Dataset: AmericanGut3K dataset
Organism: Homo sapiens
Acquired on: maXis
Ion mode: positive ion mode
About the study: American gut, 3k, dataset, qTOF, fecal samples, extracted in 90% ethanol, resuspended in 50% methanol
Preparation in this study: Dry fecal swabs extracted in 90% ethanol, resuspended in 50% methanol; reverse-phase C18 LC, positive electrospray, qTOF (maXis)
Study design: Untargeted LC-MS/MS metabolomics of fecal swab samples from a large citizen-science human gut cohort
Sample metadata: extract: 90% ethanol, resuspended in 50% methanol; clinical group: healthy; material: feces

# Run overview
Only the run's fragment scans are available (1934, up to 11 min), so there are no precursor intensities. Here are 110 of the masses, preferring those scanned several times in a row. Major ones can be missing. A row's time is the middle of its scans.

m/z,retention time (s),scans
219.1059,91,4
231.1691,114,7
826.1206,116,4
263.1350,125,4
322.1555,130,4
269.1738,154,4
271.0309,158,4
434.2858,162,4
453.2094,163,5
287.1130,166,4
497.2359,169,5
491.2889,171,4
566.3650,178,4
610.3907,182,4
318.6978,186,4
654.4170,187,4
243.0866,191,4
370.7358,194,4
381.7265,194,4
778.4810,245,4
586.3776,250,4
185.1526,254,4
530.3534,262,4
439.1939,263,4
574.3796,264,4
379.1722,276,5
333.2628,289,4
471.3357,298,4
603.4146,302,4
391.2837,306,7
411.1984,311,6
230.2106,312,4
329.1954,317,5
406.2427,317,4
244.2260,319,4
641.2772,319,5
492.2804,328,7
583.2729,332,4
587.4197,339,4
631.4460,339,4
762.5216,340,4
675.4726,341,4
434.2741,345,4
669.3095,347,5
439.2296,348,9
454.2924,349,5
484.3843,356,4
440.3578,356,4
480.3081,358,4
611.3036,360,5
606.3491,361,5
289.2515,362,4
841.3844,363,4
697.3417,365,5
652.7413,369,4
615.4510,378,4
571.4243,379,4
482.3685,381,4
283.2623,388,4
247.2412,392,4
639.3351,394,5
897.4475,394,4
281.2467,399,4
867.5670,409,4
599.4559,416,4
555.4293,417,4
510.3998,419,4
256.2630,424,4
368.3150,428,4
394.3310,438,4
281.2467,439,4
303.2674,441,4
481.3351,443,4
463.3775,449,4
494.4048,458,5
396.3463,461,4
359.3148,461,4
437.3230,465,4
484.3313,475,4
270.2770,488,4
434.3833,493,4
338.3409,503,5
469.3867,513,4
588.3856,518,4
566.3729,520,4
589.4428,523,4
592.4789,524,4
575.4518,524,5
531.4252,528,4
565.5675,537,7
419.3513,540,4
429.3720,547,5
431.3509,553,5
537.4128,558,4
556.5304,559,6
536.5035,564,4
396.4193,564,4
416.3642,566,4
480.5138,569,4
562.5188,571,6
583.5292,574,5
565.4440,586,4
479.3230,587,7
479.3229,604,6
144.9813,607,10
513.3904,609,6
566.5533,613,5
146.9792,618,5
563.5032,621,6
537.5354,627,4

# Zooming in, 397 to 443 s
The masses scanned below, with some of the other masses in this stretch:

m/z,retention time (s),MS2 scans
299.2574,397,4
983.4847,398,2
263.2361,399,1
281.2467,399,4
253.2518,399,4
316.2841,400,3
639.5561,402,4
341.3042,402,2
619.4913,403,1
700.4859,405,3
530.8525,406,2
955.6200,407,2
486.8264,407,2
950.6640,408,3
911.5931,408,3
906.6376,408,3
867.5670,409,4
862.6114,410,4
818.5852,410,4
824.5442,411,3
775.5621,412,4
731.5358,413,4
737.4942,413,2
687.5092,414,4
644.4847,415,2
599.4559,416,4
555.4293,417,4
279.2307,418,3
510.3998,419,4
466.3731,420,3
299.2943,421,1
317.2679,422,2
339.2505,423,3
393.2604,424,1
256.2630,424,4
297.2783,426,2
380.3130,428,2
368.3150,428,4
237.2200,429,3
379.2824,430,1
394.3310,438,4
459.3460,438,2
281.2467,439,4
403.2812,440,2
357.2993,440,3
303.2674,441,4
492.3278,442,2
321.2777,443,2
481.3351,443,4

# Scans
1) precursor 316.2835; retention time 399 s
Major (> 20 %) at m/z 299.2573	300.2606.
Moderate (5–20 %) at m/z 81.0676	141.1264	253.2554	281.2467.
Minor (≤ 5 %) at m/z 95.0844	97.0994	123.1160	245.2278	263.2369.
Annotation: Ion C18H38NO3+, likely [M+NH4]+ of C18H34O3; structure open. Class: Fatty Acyls.
Possible structures for C18H34O3 [M+NH4]+ (probability): 10-Oxooctadecanoic acid, CCCCCCCCC(=O)CCCCCCCCC(=O)O: 0.28 | FA 18:1+1O, CCCCCCCCC1OC1CCCCCCCC(=O)O: 0.05 | something else: 0.67
Peaks: 299.2573 = C18H35O3+ loss of NH3 | 281.2467 = C18H33O2+ loss of H2O + NH3 | 141.1264 = C9H17O+ loss of C9H21NO2 | 123.1160 = C9H15+

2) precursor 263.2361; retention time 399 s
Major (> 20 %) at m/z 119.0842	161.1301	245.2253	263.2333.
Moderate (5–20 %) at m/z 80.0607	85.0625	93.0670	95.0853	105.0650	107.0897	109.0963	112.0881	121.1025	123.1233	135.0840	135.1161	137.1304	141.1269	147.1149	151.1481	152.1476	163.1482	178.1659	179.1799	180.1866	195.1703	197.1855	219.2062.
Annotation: The ion is C18H31O+.
Peaks: 263.2333 = C18H31O+ precursor | 245.2253 = C18H29+ loss of H2O | 151.1481 = C11H19+ loss of C7H12O | 147.1149 = C11H15+ loss of C7H16O | 141.1269 = C9H17O+ loss of C9H14 | 135.1161 = C10H15+ loss of C8H16O | 119.0842 = C9H11+ loss of C9H20O | 95.0853 = C7H11+ loss of C11H20O

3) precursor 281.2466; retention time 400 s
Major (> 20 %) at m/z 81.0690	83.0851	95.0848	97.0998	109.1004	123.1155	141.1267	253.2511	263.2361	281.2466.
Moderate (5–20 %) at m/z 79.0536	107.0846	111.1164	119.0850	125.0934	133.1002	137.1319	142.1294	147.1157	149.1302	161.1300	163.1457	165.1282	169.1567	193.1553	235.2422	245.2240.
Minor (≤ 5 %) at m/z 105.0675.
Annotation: Appears at about the same time as scan 1, and together they fit one molecule, C18H34O3, as [M+NH4]+ there and [M+H-H2O]+ here. So this ion is probably C18H33O2+.
Peaks: 281.2466 = C18H33O2+ precursor | 263.2361 = C18H31O+ loss of H2O | 253.2511 = C17H33O+ loss of CO | 245.2240 = C18H29+ loss of 2 H2O | 169.1567 = C11H21O+ loss of C7H12O | 147.1157 = C11H15+ | 141.1267 = C9H17O+ loss of C9H16O | 137.1319 = C10H17+ loss of C8H16O2 | 133.1002 = C10H13+ | 123.1155 = C9H15+ loss of C9H18O2 | 119.0850 = C9H11+ | 111.1164 = C8H15+ loss of C10H18O2 | 109.1004 = C8H13+ loss of C10H20O2 | 107.0846 = C8H11+ loss of C10H22O2 | 97.0998 = C7H13+ loss of C11H20O2 | 95.0848 = C7H11+ loss of C11H22O2 | 83.0851 = C6H11+ loss of C12H22O2 | 81.0690 = C6H9+ | 79.0536 = C6H7+

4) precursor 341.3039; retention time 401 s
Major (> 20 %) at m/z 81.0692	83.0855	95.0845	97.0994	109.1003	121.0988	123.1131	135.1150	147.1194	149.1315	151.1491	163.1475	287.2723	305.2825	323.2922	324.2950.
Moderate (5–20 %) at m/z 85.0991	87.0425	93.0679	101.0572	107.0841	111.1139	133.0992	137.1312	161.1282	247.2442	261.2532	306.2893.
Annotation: Ion C21H41O3+, likely [M+H]+ of C21H40O3; structure open.
Possible structures for C21H40O3 [M+H]+ (probability): henicosa-12,15-diene-1,2,4-triol, CCCCCC=CCC=CCCCCCCCC(O)CC(O)CO: 0.27 | henicosa-12,15-diene-1,2,3-triol, CCCCCC=CCC=CCCCCCCCCC(O)C(O)CO: 0.05 | something else: 0.68
Peaks: 323.2922 = C21H39O2+ loss of H2O | 305.2825 = C21H37O+ loss of 2 H2O | 287.2723 = C21H35+ loss of 3 H2O | 163.1475 = C12H19+ | 149.1315 = C11H17+ | 137.1312 = C10H17+ | 135.1150 = C10H15+ | 133.0992 = C10H13+ | 109.1003 = C8H13+ | 107.0841 = C8H11+ | 95.0845 = C7H11+ | 87.0425 = C4H7O2+ | 83.0855 = C6H11+ | 81.0692 = C6H9+

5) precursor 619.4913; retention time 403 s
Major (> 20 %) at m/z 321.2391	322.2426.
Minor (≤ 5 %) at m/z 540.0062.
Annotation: Elutes with scan 1, and the two masses fit one molecule, C18H34O3, as [M+NH4]+ there and [2M+Na]+ here. That would make the ion C36H68NaO6+.

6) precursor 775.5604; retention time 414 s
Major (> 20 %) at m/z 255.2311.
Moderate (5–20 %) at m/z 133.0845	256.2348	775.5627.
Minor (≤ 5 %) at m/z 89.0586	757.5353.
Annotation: Best ion formula, uncertain: C39H81O14+. What was isolated is the M+2 isotope of that ion.

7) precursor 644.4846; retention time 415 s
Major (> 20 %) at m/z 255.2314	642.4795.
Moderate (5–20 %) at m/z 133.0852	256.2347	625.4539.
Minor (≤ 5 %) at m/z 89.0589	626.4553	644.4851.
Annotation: Best ion formula, uncertain: C34H71KNO7+. Another ion of the same compound would help confirm this.
Peaks: 255.2314 = C16H31O2+

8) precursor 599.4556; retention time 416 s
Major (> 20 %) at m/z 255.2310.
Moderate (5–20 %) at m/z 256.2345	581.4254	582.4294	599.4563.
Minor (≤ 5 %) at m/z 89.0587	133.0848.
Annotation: Best ion formula, uncertain: C31H65O10+. What was isolated is the M+2 isotope of that ion.

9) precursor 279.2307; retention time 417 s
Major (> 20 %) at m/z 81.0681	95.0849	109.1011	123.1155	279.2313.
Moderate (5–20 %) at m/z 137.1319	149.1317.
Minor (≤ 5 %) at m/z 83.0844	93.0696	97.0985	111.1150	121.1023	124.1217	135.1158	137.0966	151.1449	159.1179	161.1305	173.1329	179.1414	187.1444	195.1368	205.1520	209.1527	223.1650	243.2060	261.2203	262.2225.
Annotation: Ion C18H31O2+, likely [M+H]+ of C18H30O2; structure open. Class: Fatty Acyls.
Peaks: 279.2313 = C18H31O2+ precursor | 261.2203 = C18H29O+ loss of H2O | 209.1527 = C13H21O2+ loss of C5H10 | 195.1368 = C12H19O2+ loss of C6H12 | 179.1414 = C12H19O+ loss of C6H12O | 161.1305 = C12H17+ loss of C6H14O2 | 149.1317 = C11H17+ loss of C7H14O2 | 137.1319 = C10H17+ loss of C8H14O2 | 135.1158 = C10H15+ loss of C8H16O2 | 123.1155 = C9H15+ loss of C9H16O2 | 111.1150 = C8H15+ loss of C10H16O2 | 109.1011 = C8H13+ loss of C10H18O2 | 95.0849 = C7H11+ loss of C11H20O2 | 93.0696 = C7H9+ loss of C11H22O2 | 83.0844 = C6H11+ loss of C12H20O2

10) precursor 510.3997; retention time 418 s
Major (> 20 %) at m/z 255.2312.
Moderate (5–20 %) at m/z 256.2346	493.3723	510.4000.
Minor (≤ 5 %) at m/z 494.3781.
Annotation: Tentatively CCCCCCCCCCCCCC(=O)OCCOCCOCCOCCOCCOCCO or a related isomer (C26H52O8, [M+NH4]+). Class: Fatty Acyls.
Peaks: 510.4000 = C26H56NO8+ precursor | 493.3723 = C26H53O8+ loss of NH3 | 255.2312 = C16H31O2+

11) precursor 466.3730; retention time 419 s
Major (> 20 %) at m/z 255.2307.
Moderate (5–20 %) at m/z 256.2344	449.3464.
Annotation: Tentatively CCCCCCCCCCCCCC(=O)OCCOCCOCCOCCOCCO or a related isomer (C24H48O7, [M+NH4]+). Class: Fatty Acyls.
Peaks: 449.3464 = C24H49O7+ loss of NH3 | 255.2307 = C16H31O2+

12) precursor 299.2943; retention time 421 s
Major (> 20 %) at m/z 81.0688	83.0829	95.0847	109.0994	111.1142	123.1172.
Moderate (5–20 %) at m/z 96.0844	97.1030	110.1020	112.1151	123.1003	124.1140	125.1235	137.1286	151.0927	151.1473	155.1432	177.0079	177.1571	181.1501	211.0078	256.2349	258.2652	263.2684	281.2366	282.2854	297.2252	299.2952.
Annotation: Best ion formula, uncertain: C19H39O2+. Another ion of the same compound would help confirm this.
Peaks: 299.2952 = C19H39O2+ precursor | 151.1473 = C11H19+ | 109.0994 = C8H13+ | 95.0847 = C7H11+ | 81.0688 = C6H9+

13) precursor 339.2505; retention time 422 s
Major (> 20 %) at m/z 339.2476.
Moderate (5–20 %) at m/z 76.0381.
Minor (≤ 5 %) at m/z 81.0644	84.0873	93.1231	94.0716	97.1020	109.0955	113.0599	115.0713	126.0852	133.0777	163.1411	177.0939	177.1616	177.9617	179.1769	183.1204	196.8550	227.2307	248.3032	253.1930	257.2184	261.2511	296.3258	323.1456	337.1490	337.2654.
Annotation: Best ion formula, uncertain: C18H36NaO4+. This scan alone may not settle the call.

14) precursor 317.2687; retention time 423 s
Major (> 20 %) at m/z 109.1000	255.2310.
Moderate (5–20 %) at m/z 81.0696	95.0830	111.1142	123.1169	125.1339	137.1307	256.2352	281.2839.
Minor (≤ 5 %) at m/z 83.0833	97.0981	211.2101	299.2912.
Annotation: Best ion formula, uncertain: C18H37O4+. This scan alone may not settle the call.
Possible structures for C18H36O4 [M+H]+ (probability): 2-(2-hydroxyethoxy)ethyl tetradecanoate, CCCCCCCCCCCCCC(=O)OCCOCCO: 0.29 | 2-[12-(1,3-dioxolan-2-yl)-2-methyldodecan-2-yl]oxyethanol, CC(C)(CCCCCCCCCCC1OCCO1)OCCO: 0.03 | something else: 0.68
Peaks: 255.2310 = C16H31O2+ loss of C2H6O2 | 137.1307 = C10H17+ | 123.1169 = C9H15+ | 109.1000 = C8H13+ | 81.0696 = C6H9+

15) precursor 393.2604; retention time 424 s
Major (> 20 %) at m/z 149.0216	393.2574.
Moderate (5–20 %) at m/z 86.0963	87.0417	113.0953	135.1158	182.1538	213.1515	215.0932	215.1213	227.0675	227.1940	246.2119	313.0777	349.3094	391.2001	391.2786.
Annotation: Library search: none. Formula: undetermined. Low-mass fragments fit 135.1158 C10H15+, 86.0963 C5H12N+. Commonly read as 86.0963 (leucine or isoleucine immonium), though other structures fit.

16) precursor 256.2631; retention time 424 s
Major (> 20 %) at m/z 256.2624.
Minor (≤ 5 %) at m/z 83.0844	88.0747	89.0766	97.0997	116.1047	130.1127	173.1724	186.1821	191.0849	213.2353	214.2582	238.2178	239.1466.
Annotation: Ion C16H34NO+, likely [M+H]+ of C16H33NO; structure open.

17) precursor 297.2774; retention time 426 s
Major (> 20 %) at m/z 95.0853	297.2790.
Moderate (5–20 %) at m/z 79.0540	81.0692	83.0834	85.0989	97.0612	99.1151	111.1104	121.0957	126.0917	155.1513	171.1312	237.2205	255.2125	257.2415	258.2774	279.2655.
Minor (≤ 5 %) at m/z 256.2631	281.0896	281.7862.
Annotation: Tentatively the lipid FA 19:1 (C19H36O2, [M+H]+).

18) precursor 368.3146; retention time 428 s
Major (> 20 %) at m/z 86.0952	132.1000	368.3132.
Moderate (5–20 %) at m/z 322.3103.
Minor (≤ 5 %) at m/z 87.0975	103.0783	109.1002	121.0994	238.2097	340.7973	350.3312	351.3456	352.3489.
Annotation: [M+H]+ of FA 16:1 amide of leucine, C22H41NO3.
Peaks: 368.3132 = C22H42NO3+ precursor | 322.3103 = C21H40NO+ loss of CH2O2 | 132.1000 = C6H14NO2+ | 121.0994 = C9H13+ | 109.1002 = C8H13+ | 86.0952 = C5H12N+

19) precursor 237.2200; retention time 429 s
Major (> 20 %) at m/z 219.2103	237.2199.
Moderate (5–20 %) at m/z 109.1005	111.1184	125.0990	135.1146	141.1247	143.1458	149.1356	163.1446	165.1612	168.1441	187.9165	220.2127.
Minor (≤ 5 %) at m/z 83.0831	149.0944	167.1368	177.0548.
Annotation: The ion is C16H29O+. This scan alone may not settle the call.

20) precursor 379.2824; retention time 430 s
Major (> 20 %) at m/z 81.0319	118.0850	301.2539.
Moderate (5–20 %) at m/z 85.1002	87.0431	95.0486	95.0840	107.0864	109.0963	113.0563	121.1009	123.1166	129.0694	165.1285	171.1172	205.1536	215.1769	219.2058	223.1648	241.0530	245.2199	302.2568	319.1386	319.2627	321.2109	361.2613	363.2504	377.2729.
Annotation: The ion is C23H39O4+. This scan alone may not settle the call.

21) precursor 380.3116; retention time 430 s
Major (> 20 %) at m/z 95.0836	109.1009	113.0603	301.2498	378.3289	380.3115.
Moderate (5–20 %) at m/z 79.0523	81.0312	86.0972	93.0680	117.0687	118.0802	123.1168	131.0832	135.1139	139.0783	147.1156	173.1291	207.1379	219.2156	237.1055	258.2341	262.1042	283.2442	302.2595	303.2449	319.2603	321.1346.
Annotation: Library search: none. Formula: undetermined. Low-mass fragments fit 147.1156 C11H15+, 123.1168 C9H15+, 117.0687 C9H9+, 109.1009 C8H13+.

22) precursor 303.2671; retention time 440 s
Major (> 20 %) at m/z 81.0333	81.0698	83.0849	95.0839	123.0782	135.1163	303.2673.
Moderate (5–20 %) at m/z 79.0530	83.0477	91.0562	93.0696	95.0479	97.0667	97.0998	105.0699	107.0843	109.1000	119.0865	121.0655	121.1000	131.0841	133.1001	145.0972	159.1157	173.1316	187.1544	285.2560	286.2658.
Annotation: The ion is C21H35O+.
Possible structures for C21H34O [M+H]+ (probability): 2-[(8Z,11Z)-heptadeca-8,11-dienyl]furan, CCCCCC=CCC=CCCCCCCCc1ccco1: 0.11 | something else: 0.89
Peaks: 303.2673 = C21H35O+ precursor | 285.2560 = C21H33+ loss of H2O | 173.1316 = C13H17+ loss of C8H18O | 159.1157 = C12H15+ loss of C9H20O | 135.1163 = C10H15+ loss of C11H20O | 133.1001 = C10H13+ loss of C11H22O | 131.0841 = C10H11+ loss of C11H24O | 121.1000 = C9H13+ loss of C12H22O | 109.1000 = C8H13+ loss of C13H22O | 107.0843 = C8H11+ loss of C13H24O | 105.0699 = C8H9+ loss of C13H26O | 97.0998 = C7H13+ | 95.0839 = C7H11+ | 95.0479 = C6H7O+ | 93.0696 = C7H9+ | 83.0849 = C6H11+ | 83.0477 = C5H7O+ | 81.0698 = C6H9+ | 81.0333 = C5H5O+ | 79.0530 = C6H7+

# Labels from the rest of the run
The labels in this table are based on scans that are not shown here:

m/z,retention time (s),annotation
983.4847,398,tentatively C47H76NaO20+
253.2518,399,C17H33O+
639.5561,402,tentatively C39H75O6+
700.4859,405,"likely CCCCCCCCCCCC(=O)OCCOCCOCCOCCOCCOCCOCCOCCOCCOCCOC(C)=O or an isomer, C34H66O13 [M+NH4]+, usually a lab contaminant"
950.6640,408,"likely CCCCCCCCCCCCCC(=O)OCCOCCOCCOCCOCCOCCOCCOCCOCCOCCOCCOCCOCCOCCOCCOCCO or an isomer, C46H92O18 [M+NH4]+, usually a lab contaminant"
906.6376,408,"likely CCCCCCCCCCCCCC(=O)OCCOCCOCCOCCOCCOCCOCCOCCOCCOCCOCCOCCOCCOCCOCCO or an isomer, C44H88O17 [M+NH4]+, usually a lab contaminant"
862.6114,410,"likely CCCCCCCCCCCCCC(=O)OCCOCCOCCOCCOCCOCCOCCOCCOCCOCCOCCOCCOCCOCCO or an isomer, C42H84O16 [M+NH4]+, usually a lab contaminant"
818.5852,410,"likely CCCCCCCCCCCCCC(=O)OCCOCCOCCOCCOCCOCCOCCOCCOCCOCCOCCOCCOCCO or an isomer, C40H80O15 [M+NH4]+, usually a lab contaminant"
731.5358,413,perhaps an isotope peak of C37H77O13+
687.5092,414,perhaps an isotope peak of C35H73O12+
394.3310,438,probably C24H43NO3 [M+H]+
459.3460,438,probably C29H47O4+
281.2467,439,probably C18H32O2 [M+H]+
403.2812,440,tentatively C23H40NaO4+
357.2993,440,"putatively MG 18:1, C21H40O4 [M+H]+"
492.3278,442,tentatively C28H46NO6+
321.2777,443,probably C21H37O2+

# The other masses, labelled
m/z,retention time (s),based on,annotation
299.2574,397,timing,probably [M+H]+ of the molecule that gives 316.2841 (C18H34O3)
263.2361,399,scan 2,C18H31O+
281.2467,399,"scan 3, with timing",probably [M+H-H2O]+ of the molecule that gives 316.2841 (C18H34O3)
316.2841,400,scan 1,probably C18H34O3 [M+NH4]+
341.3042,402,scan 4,probably C21H40O3 [M+H]+
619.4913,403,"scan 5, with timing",probably [2M+Na]+ of the molecule that gives 316.2841 (C18H34O3)
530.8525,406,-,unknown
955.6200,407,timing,"probably [M+Na]+ of the molecule that gives 950.6640 (C46H92O18), usually a lab contaminant"
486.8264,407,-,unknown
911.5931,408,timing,"probably [M+Na]+ of the molecule that gives 906.6376 (C44H88O17), usually a lab contaminant"
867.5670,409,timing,"probably [M+Na]+ of the molecule that gives 862.6114 (C42H84O16), usually a lab contaminant"
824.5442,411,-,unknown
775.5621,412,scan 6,perhaps an isotope peak of C39H81O14+
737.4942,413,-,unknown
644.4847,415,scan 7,tentatively C34H71KNO7+
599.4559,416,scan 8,perhaps an isotope peak of C31H65O10+
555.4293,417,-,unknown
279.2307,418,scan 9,probably C18H30O2 [M+H]+
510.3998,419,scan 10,"tentatively CCCCCCCCCCCCCC(=O)OCCOCCOCCOCCOCCOCCO or an isomer, C26H52O8 [M+NH4]+, usually a lab contaminant"
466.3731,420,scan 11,"tentatively CCCCCCCCCCCCCC(=O)OCCOCCOCCOCCOCCO or an isomer, C24H48O7 [M+NH4]+, usually a lab contaminant"
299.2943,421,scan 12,tentatively C19H39O2+
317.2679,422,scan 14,tentatively C18H37O4+
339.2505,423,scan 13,tentatively C18H36NaO4+
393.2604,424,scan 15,unknown
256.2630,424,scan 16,probably C16H33NO [M+H]+
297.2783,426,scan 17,"tentatively FA 19:1, C19H36O2 [M+H]+"
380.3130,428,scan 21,unknown
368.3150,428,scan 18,"FA 16:1 amide of leucine, C22H41NO3 [M+H]+"
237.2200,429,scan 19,probably C16H29O+
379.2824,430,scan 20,probably C23H39O4+
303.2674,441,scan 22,C21H35O+
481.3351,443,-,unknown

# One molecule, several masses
- At 400 s, 4 masses probably come from one molecule, C18H34O3: 316.2841 [M+NH4]+, 299.2574 [M+H]+, 281.2467 [M+H-H2O]+ and 619.4913 [2M+Na]+.
- At 408 s, 2 masses probably come from one molecule, likely CCCCCCCCCCCCCC(=O)OCCOCCOCCOCCOCCOCCOCCOCCOCCOCCOCCOCCOCCOCCOCCOCCO or an isomer (C46H92O18), usually a lab contaminant: 950.6640 [M+NH4]+ and 955.6200 [M+Na]+.
- At 408 s, 2 masses probably come from one molecule, likely CCCCCCCCCCCCCC(=O)OCCOCCOCCOCCOCCOCCOCCOCCOCCOCCOCCOCCOCCOCCOCCO or an isomer (C44H88O17), usually a lab contaminant: 906.6376 [M+NH4]+ and 911.5931 [M+Na]+.
- At 410 s, 2 masses probably come from one molecule, likely CCCCCCCCCCCCCC(=O)OCCOCCOCCOCCOCCOCCOCCOCCOCCOCCOCCOCCOCCOCCO or an isomer (C42H84O16), usually a lab contaminant: 862.6114 [M+NH4]+ and 867.5670 [M+Na]+.